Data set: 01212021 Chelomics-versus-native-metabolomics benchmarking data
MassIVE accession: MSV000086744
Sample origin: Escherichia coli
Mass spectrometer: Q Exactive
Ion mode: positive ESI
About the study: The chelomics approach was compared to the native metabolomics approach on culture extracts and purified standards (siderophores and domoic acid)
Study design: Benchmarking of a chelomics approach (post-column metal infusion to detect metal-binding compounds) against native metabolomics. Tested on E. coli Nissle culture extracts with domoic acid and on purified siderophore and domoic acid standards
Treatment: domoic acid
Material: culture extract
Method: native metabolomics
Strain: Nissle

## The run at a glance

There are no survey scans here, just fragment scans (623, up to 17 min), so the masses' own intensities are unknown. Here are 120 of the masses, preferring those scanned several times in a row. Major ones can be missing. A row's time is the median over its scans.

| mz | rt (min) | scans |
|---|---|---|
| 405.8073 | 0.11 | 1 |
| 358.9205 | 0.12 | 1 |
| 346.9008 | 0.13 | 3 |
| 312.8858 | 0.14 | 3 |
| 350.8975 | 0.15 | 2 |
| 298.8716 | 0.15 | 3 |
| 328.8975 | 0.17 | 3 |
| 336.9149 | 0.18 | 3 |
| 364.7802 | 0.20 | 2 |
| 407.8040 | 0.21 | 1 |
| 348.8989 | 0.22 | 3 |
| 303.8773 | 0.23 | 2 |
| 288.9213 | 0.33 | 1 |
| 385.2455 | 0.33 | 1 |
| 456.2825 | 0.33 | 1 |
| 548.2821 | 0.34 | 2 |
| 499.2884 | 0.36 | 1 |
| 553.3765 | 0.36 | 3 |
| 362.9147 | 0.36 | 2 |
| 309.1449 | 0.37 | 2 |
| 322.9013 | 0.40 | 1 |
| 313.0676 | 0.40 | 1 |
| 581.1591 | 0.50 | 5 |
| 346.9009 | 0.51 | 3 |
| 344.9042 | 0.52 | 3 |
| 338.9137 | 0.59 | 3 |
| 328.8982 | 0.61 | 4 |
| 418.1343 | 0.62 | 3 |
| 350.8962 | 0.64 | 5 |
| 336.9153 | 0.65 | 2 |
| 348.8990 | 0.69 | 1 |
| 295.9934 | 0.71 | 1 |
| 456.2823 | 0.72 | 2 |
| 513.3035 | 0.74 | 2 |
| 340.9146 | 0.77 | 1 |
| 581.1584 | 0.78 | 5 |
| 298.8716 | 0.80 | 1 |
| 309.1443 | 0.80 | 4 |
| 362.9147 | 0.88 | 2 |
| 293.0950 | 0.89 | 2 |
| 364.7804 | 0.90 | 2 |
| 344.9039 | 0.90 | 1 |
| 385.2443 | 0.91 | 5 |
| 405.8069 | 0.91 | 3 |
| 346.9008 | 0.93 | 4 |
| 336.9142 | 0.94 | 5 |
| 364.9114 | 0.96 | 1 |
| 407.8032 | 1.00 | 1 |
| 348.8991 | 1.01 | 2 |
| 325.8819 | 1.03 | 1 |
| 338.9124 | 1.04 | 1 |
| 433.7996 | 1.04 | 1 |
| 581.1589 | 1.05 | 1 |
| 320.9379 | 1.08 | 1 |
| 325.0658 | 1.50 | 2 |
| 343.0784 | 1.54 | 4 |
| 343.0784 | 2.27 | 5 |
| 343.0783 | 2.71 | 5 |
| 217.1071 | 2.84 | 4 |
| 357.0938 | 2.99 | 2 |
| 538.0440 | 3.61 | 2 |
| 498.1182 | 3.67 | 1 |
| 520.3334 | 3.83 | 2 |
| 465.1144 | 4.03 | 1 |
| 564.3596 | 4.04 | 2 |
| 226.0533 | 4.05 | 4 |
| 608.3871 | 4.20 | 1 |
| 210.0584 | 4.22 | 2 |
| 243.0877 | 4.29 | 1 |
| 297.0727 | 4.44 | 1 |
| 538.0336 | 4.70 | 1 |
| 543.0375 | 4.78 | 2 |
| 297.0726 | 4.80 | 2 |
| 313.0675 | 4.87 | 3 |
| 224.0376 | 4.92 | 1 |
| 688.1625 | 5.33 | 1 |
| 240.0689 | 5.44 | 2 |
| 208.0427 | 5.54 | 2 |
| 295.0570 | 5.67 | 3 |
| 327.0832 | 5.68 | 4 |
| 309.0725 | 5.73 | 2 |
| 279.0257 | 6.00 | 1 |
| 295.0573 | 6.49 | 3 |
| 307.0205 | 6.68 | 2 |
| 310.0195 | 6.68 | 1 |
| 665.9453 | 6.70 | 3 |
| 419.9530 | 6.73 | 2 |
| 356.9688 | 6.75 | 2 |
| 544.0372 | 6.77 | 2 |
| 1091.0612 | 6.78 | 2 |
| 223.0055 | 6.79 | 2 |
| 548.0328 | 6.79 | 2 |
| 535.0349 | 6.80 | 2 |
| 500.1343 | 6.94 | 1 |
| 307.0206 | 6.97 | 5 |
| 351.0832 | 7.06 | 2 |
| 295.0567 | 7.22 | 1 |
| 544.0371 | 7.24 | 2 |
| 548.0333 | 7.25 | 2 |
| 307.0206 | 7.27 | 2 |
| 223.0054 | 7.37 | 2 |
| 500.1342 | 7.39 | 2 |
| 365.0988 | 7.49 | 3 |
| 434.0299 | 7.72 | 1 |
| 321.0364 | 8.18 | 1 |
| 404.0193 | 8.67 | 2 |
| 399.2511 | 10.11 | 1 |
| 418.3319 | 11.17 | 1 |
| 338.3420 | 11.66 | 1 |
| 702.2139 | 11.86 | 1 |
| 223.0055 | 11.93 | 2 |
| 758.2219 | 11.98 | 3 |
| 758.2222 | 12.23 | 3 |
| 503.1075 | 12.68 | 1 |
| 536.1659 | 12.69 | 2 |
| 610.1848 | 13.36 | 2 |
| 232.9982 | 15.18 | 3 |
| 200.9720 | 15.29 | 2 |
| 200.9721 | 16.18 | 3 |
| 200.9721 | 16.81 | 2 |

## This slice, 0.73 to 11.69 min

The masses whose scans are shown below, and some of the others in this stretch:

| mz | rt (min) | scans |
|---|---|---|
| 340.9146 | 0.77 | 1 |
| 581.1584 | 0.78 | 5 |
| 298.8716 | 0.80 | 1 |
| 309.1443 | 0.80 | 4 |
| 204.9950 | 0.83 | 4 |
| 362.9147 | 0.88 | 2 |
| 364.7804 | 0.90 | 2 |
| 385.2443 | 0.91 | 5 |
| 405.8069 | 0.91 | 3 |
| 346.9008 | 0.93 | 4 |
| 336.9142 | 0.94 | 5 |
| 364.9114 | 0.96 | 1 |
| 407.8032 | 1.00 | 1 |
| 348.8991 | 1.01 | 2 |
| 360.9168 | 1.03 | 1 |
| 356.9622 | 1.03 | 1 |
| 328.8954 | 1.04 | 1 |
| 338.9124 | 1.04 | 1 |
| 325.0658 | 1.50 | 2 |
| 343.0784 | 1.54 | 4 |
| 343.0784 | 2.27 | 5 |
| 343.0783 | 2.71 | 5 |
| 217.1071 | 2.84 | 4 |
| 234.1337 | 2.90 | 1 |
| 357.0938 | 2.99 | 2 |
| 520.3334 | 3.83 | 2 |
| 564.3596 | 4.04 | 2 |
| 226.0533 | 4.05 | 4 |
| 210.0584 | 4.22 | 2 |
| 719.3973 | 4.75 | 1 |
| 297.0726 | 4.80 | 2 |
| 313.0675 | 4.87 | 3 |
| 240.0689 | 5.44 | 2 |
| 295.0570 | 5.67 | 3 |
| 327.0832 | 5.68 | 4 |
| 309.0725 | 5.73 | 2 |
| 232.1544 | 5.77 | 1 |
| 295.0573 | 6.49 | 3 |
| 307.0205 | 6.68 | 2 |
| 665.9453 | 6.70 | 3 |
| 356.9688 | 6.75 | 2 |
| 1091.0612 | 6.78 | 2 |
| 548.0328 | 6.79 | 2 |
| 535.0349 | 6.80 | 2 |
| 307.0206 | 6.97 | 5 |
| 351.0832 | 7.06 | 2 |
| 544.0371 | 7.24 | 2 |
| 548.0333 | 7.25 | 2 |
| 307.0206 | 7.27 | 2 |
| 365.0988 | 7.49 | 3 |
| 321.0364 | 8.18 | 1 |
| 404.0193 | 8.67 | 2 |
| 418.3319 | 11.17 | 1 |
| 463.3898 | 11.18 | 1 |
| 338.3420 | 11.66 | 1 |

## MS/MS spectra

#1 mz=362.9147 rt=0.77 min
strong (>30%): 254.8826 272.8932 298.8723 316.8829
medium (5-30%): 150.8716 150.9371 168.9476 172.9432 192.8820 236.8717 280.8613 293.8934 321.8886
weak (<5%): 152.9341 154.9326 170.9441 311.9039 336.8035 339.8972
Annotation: Reads as inorganic or metal-containing ion.

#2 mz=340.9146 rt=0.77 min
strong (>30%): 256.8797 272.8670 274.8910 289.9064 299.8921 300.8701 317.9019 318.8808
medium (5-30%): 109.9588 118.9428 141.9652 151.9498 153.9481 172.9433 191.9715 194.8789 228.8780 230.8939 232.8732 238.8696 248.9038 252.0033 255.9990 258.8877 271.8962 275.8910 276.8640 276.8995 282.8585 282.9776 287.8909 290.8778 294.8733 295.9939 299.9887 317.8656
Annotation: Reads as inorganic or metal-containing ion.

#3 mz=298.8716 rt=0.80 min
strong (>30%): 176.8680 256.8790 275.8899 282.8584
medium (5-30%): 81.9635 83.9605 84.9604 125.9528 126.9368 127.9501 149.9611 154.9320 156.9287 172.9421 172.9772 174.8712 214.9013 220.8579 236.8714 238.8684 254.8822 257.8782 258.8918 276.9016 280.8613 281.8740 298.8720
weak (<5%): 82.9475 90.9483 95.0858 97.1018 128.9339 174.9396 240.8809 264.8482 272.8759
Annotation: Reads as inorganic or metal-containing ion.

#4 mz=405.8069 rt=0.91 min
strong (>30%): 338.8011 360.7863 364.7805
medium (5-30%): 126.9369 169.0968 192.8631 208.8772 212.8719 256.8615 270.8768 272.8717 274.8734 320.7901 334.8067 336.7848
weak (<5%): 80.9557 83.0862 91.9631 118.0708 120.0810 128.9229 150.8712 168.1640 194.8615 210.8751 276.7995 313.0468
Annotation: Reads as inorganic or metal-containing ion.

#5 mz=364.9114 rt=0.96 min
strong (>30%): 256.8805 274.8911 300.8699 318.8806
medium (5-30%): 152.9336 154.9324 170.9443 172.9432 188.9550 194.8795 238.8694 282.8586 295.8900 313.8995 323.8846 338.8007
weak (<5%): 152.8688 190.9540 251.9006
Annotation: Reads as inorganic or metal-containing ion.

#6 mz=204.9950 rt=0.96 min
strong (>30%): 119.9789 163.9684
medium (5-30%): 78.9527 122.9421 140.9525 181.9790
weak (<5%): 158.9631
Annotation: Reads as inorganic or metal-containing ion.

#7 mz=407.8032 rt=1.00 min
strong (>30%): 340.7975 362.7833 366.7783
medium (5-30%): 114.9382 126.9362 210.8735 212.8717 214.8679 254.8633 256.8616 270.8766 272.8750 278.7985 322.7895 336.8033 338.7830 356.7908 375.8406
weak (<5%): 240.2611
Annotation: Reads as inorganic or metal-containing ion.

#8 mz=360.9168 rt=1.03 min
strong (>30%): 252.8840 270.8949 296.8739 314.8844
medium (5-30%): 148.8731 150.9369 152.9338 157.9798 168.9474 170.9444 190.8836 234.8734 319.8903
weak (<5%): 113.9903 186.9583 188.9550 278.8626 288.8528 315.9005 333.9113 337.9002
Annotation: Reads as inorganic or metal-containing ion.

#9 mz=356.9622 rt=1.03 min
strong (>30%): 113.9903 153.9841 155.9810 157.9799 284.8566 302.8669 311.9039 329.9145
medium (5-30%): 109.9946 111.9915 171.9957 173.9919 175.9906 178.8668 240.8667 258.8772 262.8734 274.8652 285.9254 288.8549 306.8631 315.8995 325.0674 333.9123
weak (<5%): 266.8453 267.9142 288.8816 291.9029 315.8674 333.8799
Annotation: Reads as inorganic or metal-containing ion.

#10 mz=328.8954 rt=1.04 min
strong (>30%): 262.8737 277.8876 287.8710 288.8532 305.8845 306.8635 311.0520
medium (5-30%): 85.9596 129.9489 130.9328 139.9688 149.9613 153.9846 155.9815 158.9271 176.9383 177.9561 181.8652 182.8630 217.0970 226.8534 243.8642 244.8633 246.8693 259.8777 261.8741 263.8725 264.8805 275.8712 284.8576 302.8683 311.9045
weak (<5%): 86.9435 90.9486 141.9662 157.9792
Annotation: Reads as inorganic or metal-containing ion.

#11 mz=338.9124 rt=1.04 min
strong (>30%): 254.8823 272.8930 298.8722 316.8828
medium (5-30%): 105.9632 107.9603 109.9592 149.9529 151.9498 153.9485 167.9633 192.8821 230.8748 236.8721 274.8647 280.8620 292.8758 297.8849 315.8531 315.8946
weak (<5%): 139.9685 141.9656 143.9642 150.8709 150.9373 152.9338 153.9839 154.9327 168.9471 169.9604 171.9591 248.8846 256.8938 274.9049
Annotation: Reads as inorganic or metal-containing ion.

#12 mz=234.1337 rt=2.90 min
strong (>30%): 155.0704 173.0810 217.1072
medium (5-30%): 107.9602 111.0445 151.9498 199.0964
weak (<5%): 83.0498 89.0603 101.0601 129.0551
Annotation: The ion is C10H20NO5+.
Fragment ions: 217.1072 = C10H17O5+ (NH3 lost); 199.0964 = C10H15O4+ (H2O + NH3 lost); 173.0810 = C8H13O4+ (C2H7NO lost); 155.0704 = C8H11O3+; 129.0551 = C6H9O3+ (C4H11NO2 lost); 111.0445 = C6H7O2+

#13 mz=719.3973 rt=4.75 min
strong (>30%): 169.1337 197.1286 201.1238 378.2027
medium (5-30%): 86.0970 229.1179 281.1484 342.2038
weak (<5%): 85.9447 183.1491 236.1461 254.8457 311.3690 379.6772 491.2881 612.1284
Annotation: Likely formula C35H54N6O10 ([M+H]+, ion C35H55N6O10+). Likely class: Polypeptides.
Fragment ions: 378.2027 = C19H28N3O5+; 342.2038 = C16H28N3O5+; 229.1179 = C10H17N2O4+; 201.1238 = C9H17N2O3+; 197.1286 = C10H17N2O2+; 183.1491 = C10H19N2O+; 169.1337 = C9H17N2O+; 86.0970 = C5H12N+

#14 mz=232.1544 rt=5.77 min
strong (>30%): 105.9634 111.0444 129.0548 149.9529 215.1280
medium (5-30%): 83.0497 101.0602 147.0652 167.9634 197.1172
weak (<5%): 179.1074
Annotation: Likely formula C11H18O4 ([M+NH4]+, ion C11H22NO4+).
Fragment ions: 215.1280 = C11H19O4+ (NH3 lost); 197.1172 = C11H17O3+ (H2O + NH3 lost); 147.0652 = C6H11O4+ (C5H11N lost); 129.0548 = C6H9O3+ (C5H13NO lost); 111.0444 = C6H7O2+; 101.0602 = C5H9O2+ (C6H13NO2 lost); 83.0497 = C5H7O+ (C6H15NO3 lost)
Possible structures for C11H18O4 [M+NH4]+ (probability): 3,3-dimethyl-1,5-dioxacycloundecane-6,11-dione, CC1(C)COC(=O)CCCCC(=O)OC1: 0.24; 1,7-dioxacyclotridecane-8,13-dione, O=C1CCCCC(=O)OCCCCCO1: 0.13; C=CCCCOC(=O)CCCCC(=O)O (in silico): 0.05; something else: 0.58

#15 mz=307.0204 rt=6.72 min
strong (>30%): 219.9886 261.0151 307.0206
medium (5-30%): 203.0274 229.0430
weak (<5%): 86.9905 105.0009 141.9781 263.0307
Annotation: The ion is C13H11N2O3S2+. Likely class: Carboxylic acids and derivatives.
Fragment ions: 307.0206 = C13H11N2O3S2+ (precursor); 263.0307 = C12H11N2OS2+ (CO2 lost); 261.0151 = C12H9N2OS2+ (CH2O2 lost); 229.0430 = C12H9N2OS+ (CH2O2S lost); 219.9886 = C10H6NOS2+ (C3H5NO2 lost); 203.0274 = C10H7N2OS+ (C3H4O2S lost); 141.9781 = C5H4NS2+ (C8H7NO3 lost); 105.0009 = C3H5O2S+; 86.9905 = C3H3OS+

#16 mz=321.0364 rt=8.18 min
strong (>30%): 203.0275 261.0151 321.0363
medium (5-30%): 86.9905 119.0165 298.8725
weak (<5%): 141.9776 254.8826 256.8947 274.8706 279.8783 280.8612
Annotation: Likely formula C14H12N2O3S2 ([M+H]+, ion C14H13N2O3S2+). Likely class: Carboxylic acids and derivatives.
Fragment ions: 321.0363 = C14H13N2O3S2+ (precursor); 261.0151 = C12H9N2OS2+ (C2H4O2 lost); 203.0275 = C10H7N2OS+ (C4H6O2S lost); 141.9776 = C5H4NS2+ (C9H9NO3 lost); 119.0165 = C4H7O2S+; 86.9905 = C3H3OS+
Possible structures for C14H12N2O3S2 [M+H]+ (probability): COC(=O)C1CSC(c2csc(-c3ccccc3O)n2)=N1: 0.51; COC(=O)C1CSC(C=Cc2nc3ccc(O)cc3s2)=N1: 0.05; something else: 0.44

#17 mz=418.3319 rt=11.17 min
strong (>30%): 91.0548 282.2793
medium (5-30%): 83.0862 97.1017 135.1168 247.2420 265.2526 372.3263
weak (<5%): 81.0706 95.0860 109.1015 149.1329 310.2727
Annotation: The ion is C26H44NO3+.
Fragment ions: 372.3263 = C25H42NO+ (CH2O2 lost); 282.2793 = C18H36NO+ (C8H8O2 lost); 265.2526 = C18H33O+ (C8H11NO2 lost); 247.2420 = C18H31+ (C8H13NO3 lost); 135.1168 = C10H15+; 97.1017 = C7H13+; 95.0860 = C7H11+; 91.0548 = C7H7+; 83.0862 = C6H11+; 81.0706 = C6H9+

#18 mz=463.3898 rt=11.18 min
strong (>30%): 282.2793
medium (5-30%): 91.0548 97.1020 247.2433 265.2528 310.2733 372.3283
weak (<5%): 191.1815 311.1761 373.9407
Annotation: Ion C28H51N2O3+; neutral C28H50N2O3, RDBE 5; structure open.
Fragment ions: 372.3283 = C25H42NO+ (C3H9NO2 lost); 310.2733 = C19H36NO2+ (C9H15NO lost); 282.2793 = C18H36NO+ (C10H15NO2 lost); 265.2528 = C18H33O+ (C10H18N2O2 lost); 247.2433 = C18H31+; 97.1020 = C7H13+; 91.0548 = C7H7+

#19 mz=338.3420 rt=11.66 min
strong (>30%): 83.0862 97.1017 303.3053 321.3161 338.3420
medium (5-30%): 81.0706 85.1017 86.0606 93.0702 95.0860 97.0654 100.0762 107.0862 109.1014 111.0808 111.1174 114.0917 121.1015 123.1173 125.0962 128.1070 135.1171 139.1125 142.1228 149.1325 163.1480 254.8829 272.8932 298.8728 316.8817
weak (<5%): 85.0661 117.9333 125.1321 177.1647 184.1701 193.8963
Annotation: [M+H]+ of FA 22:1 amide, C22H43NO.
Fragment ions: 338.3420 = C22H44NO+ (precursor); 321.3161 = C22H41O+ (NH3 lost); 303.3053 = C22H39+ (H2O + NH3 lost); 184.1701 = C11H22NO+ (C11H22 lost); 177.1647 = C13H21+; 163.1480 = C12H19+; 149.1325 = C11H17+; 142.1228 = C8H16NO+ (C14H28 lost); 139.1125 = C9H15O+ (C13H29N lost); 135.1171 = C10H15+; 128.1070 = C7H14NO+; 125.1321 = C9H17+; 125.0962 = C8H13O+; 123.1173 = C9H15+; 121.1015 = C9H13+; 114.0917 = C6H12NO+; 111.1174 = C8H15+; 111.0808 = C7H11O+; 109.1014 = C8H13+; 107.0862 = C8H11+; 100.0762 = C5H10NO+; 97.1017 = C7H13+; 97.0654 = C6H9O+; 95.0860 = C7H11+; 93.0702 = C7H9+; 86.0606 = C4H8NO+; 85.1017 = C6H13+; 83.0862 = C6H11+; 81.0706 = C6H9+

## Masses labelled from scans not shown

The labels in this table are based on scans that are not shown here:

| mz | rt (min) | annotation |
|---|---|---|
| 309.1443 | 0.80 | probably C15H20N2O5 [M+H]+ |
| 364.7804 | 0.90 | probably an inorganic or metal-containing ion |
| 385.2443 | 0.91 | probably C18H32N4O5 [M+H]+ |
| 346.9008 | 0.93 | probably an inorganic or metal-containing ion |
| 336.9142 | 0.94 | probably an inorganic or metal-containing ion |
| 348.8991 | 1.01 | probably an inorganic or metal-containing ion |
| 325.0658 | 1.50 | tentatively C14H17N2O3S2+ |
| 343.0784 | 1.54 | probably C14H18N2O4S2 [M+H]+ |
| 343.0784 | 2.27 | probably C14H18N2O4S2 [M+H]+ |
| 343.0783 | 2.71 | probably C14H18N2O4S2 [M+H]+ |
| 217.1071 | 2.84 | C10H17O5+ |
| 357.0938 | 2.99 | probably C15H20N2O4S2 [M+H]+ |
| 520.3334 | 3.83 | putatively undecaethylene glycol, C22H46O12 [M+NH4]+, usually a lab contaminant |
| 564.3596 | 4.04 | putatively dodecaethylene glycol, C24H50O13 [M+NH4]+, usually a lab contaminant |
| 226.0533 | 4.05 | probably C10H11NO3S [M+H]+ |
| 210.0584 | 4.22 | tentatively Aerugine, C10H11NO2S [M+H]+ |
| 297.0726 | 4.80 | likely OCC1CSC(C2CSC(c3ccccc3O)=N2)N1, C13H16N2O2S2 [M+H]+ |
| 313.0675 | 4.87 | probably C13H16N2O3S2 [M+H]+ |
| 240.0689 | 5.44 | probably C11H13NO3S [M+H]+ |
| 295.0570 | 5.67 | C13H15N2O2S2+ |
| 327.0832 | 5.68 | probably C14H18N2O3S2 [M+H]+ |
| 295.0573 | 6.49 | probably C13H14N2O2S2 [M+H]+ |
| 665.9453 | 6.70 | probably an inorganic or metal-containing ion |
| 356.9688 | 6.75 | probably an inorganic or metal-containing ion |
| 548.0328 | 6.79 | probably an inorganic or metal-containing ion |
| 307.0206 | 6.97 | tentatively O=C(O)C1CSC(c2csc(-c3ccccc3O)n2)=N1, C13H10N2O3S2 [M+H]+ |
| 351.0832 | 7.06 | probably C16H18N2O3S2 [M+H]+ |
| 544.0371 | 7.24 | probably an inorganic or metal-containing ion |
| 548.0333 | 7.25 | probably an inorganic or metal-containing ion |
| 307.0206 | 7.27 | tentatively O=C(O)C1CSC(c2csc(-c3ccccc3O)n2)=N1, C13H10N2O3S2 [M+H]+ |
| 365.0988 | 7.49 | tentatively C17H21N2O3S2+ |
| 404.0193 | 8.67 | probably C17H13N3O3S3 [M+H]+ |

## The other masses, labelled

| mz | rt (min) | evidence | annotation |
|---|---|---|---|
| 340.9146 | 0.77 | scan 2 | probably an inorganic or metal-containing ion |
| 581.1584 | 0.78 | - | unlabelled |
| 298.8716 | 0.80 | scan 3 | probably an inorganic or metal-containing ion |
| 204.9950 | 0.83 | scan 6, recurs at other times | probably an inorganic or metal-containing ion (perhaps background, or a peak's tail) |
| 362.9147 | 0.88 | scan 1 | probably an inorganic or metal-containing ion |
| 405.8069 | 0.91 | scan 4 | probably an inorganic or metal-containing ion |
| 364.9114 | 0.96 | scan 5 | probably an inorganic or metal-containing ion |
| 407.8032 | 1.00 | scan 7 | probably an inorganic or metal-containing ion |
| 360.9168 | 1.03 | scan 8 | probably an inorganic or metal-containing ion |
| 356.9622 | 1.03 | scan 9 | probably an inorganic or metal-containing ion |
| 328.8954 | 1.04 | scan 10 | probably an inorganic or metal-containing ion |
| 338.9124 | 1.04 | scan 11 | probably an inorganic or metal-containing ion |
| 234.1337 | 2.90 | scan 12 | C10H20NO5+ |
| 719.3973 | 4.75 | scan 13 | probably C35H54N6O10 [M+H]+ |
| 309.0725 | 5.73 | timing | probably [M+H-H2O]+ of the molecule that gives 327.0832 (C14H18N2O3S2) |
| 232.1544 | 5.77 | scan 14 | probably C11H18O4 [M+NH4]+ |
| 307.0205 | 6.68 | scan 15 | C13H11N2O3S2+ |
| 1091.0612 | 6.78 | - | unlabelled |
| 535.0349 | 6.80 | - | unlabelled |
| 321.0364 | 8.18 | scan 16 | probably C14H12N2O3S2 [M+H]+ |
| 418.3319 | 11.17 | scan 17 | C26H44NO3+ |
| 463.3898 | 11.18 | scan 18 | C28H51N2O3+ |
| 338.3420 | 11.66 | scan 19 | FA 22:1 amide, C22H43NO [M+H]+, usually a lab contaminant |

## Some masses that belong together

- At 5.68 min, 2 masses probably come from one molecule, C14H18N2O3S2: 327.0832 [M+H]+ and 309.0725 [M+H-H2O]+.